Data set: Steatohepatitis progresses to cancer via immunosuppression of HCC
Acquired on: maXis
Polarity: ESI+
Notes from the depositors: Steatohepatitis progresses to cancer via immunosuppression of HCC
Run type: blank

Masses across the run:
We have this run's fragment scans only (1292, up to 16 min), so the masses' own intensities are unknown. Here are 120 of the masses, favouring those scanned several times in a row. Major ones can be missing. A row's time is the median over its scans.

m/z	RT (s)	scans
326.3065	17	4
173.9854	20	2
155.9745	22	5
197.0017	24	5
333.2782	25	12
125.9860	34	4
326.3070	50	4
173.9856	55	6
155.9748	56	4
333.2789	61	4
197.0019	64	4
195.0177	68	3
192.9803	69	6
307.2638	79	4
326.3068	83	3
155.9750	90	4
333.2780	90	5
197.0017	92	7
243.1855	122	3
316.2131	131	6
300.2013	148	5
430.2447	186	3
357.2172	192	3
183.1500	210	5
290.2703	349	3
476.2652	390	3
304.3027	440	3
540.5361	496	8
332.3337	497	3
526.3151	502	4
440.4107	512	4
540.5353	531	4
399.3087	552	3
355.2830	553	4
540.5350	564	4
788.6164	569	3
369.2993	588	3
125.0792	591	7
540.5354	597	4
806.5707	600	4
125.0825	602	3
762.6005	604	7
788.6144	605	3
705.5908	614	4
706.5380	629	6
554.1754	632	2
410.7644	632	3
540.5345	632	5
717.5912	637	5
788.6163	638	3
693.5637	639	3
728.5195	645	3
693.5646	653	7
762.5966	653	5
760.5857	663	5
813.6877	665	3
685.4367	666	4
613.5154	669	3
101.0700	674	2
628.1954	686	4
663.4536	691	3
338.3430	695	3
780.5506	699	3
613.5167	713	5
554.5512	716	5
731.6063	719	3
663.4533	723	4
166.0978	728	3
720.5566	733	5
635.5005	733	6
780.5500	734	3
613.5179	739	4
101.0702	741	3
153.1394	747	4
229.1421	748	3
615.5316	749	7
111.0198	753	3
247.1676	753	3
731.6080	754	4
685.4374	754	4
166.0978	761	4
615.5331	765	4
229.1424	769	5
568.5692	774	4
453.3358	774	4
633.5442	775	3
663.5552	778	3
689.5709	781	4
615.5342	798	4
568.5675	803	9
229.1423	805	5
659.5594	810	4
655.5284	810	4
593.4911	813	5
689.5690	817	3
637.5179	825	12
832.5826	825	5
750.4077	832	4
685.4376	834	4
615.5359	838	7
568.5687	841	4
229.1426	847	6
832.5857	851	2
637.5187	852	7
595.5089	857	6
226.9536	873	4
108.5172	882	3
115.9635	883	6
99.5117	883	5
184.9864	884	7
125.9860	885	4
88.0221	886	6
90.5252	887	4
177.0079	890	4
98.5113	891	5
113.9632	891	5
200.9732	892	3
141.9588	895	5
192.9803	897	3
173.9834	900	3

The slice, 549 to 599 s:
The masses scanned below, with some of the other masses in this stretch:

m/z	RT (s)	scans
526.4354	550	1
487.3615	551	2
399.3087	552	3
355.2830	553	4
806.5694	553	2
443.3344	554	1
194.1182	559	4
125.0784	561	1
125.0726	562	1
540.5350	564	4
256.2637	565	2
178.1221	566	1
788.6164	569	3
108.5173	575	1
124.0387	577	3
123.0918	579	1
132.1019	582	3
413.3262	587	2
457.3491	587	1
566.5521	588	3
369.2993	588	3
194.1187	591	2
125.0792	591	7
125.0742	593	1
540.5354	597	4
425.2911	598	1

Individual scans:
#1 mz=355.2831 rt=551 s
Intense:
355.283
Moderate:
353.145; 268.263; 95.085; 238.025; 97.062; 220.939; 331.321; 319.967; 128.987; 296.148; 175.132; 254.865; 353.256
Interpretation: Ion formula C21H39O4+; adduct and structure open. A better scan would help confirm this.

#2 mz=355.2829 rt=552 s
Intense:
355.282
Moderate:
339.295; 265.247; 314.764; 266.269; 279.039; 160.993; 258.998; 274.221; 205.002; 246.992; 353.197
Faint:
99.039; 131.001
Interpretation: Ion formula C21H39O4+; adduct and structure open. A better scan would help confirm this.

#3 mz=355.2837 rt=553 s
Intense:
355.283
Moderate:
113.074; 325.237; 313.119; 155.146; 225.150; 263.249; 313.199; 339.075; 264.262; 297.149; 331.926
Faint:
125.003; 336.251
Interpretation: Ion formula C21H39O4+; adduct and structure open. A better scan would help confirm this.

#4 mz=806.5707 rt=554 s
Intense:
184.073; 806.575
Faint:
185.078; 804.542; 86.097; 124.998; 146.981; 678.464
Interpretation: Ion C46H81NO8P+, likely [M+H]+ of C46H80NO8P; structure open. (p = 0.85). Likely class: Glycerophospholipids.
Peak formulas, by exact mass:
  184.073 C5H15NO4P+
  806.575 C46H81NO8P+ precursor

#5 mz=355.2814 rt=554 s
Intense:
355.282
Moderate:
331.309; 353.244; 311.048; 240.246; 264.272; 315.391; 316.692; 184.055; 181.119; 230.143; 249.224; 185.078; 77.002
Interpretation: Tentative composition C21H39O4+. A better scan would help confirm this.

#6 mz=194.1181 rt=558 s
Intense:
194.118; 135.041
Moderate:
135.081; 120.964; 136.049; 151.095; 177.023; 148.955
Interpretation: Ion formula C11H16NO2+; adduct and structure open. A better scan would help confirm this.

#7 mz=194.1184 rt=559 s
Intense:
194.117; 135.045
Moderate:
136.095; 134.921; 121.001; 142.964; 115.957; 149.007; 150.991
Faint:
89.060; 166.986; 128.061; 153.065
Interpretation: Tentative composition C11H16NO2+. A better scan would help confirm this.

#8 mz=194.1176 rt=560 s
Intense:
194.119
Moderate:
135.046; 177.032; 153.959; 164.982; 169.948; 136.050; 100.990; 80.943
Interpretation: Tentative composition C11H16NO2+. A better scan would help confirm this.

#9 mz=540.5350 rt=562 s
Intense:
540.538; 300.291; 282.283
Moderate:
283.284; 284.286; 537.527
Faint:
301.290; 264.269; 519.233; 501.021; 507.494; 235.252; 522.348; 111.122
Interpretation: Tentative composition C34H70NO3+.

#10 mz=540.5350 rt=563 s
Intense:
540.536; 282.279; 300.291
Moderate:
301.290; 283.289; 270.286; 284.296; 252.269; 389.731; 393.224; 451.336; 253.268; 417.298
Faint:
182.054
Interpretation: Tentative composition C34H70NO3+. (p = 0.63).
Peak formulas, by exact mass:
  252.269 C17H34N+
  282.279 C18H36NO+
  284.296 C18H38NO+
  300.291 C18H38NO2+
  540.536 C34H70NO3+ precursor

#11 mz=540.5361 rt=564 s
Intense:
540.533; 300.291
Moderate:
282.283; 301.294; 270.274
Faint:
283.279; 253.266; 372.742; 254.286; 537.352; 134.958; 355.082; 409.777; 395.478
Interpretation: Tentative composition C34H70NO3+. (p = 0.50).
Peak formulas, by exact mass:
  254.286 C17H36N+
  300.291 C18H38NO2+
  540.533 C34H70NO3+ precursor

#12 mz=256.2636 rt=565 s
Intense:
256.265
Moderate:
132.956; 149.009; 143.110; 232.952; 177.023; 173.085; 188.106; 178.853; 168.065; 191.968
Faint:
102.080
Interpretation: Tentative composition C16H34NO+. A better scan would help confirm this.

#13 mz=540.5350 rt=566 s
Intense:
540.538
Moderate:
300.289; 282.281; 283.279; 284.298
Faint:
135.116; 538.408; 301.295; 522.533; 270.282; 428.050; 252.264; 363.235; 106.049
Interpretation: Tentative composition C34H70NO3+.

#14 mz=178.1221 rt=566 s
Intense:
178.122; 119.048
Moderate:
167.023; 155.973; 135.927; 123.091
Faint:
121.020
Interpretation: Ion formula C11H16NO+; adduct and structure open. A better scan would help confirm this.

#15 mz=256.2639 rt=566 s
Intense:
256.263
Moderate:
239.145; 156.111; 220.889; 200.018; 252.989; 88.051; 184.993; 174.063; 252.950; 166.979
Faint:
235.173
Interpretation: Ion formula C16H34NO+; adduct and structure open. A better scan would help confirm this.

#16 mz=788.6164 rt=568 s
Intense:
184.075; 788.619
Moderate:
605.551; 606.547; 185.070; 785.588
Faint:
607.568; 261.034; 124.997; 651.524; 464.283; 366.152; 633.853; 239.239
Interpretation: Level 3: PC 36:1 | C44H86NO8P | [M+H]+.
Peak formulas, by exact mass:
  605.551 C39H73O4+ loss of C5H14NO4P
  606.547 C38H72NO4+ loss of C6H15O4P
  607.568 C39H75O4+ loss of C5H12NO4P
  788.619 C44H87NO8P+ precursor

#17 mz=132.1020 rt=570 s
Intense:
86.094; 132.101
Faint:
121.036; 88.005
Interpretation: Ion formula C6H14NO2+; adduct and structure open.

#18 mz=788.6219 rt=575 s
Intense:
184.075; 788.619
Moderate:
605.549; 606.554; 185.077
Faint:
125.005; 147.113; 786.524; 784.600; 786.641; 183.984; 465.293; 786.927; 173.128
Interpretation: Ion C44H87NO8P+, likely [M+H]+ of C44H86NO8P; structure open. (p = 0.92).
Peak formulas, by exact mass:
  605.549 C39H73O4+ loss of C5H14NO4P
  788.619 C44H87NO8P+ precursor

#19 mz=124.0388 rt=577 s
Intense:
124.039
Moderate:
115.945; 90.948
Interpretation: Tentative composition C6H6NO2+. A better scan would help confirm this.

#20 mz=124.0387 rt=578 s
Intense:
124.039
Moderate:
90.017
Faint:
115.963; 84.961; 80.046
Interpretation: Tentative composition C6H6NO2+.

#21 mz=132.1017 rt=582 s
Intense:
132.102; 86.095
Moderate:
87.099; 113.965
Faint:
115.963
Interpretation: Ion C6H14NO2+, likely [M+H]+ of C6H13NO2; structure open. (p = 0.97). Likely class: Carboxylic acids and derivatives.
Peak formulas, by exact mass:
  86.095 C5H12N+ loss of CH2O2
  132.102 C6H14NO2+ precursor
Structure candidates for C6H13NO2 [M+H]+, most likely first:
  Leucine, CC(C)CC(N)C(=O)O (0.34)
  other (0.66)

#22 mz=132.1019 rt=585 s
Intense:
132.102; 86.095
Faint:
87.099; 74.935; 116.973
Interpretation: Likely Leucine, CC(C)CC(N)C(=O)O or a close isomer (C6H13NO2, [M+H]+). (p = 0.71).
Peak formulas, by exact mass:
  86.095 C5H12N+ loss of CH2O2
  132.102 C6H14NO2+ precursor

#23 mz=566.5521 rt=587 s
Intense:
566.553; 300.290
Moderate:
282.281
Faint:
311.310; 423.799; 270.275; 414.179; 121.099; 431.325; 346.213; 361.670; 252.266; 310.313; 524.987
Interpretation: Tentative composition C36H72NO3+. (p = 0.83).
Peak formulas, by exact mass:
  252.266 C17H34N+
  282.281 C18H36NO+
  300.290 C18H38NO2+
  310.313 C20H40NO+
  566.553 C36H72NO3+ precursor

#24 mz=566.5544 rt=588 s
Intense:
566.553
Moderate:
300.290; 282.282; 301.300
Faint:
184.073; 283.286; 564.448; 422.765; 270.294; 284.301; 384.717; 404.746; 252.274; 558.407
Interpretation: Ion C36H72NO3+, likely [M+H]+ of C36H71NO3; structure open. A better scan would help confirm this. (p = 0.74).
Peak formulas, by exact mass:
  282.282 C18H36NO+
  300.290 C18H38NO2+
  566.553 C36H72NO3+ precursor
Structure candidates for C36H71NO3 [M+H]+, most likely first:
  CCCCCCCCCCCCCCCCCC(=O)NCCCCCCCCCCCCCCCCCC(=O)O (0.23)
  other (0.77)

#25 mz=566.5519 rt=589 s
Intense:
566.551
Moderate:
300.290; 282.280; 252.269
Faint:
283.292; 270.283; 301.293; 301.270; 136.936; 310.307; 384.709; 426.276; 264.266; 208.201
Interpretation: Ion C36H72NO3+, likely [M+H]+ of C36H71NO3; structure open. (p = 0.80).
Peak formulas, by exact mass:
  252.269 C17H34N+
  264.266 C18H34N+
  282.280 C18H36NO+
  300.290 C18H38NO2+
  301.270 C18H37O3+
  310.307 C20H40NO+
  566.551 C36H72NO3+ precursor
Structure candidates for C36H71NO3 [M+H]+, most likely first:
  CCCCCCCCCCCCCCCCCC(=O)NCCCCCCCCCCCCCCCCCC(=O)O (0.31)
  other (0.69)

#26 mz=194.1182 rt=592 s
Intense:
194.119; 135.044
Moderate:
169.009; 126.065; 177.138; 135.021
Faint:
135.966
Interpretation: Tentative composition C11H16NO2+. (p = 0.68).
Peak formulas, by exact mass:
  135.044 C8H7O2+ loss of C3H9N
  194.119 C11H16NO2+ precursor

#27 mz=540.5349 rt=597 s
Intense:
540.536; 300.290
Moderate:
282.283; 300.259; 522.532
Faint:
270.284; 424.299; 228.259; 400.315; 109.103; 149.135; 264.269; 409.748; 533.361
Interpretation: Tentative composition C34H70NO3+.

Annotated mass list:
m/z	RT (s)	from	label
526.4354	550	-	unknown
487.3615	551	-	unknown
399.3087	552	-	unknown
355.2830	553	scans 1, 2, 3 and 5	probably C21H39O4+
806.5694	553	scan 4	probably C46H80NO8P [M+H]+
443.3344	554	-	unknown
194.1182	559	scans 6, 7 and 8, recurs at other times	probably C11H16NO2+ (perhaps background, or a peak's tail)
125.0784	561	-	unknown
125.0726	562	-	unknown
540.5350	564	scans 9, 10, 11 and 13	tentatively C34H70NO3+
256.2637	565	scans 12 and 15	tentatively C16H34NO+
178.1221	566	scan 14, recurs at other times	probably C11H16NO+ (perhaps background, or a peak's tail)
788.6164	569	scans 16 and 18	PC 36:1, C44H86NO8P [M+H]+
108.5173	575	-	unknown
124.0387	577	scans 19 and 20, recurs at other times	tentatively C6H6NO2+ (perhaps background, or a peak's tail)
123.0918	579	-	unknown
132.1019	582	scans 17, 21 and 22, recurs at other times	likely Leucine or an isomer, C6H13NO2 [M+H]+ (perhaps background, or a peak's tail)
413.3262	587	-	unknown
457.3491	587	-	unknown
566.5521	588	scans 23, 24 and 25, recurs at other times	probably C36H71NO3 [M+H]+ (perhaps background, or a peak's tail)
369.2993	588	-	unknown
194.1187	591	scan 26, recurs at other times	tentatively C11H16NO2+ (perhaps background, or a peak's tail)
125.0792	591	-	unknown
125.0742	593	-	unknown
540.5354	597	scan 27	tentatively C34H70NO3+
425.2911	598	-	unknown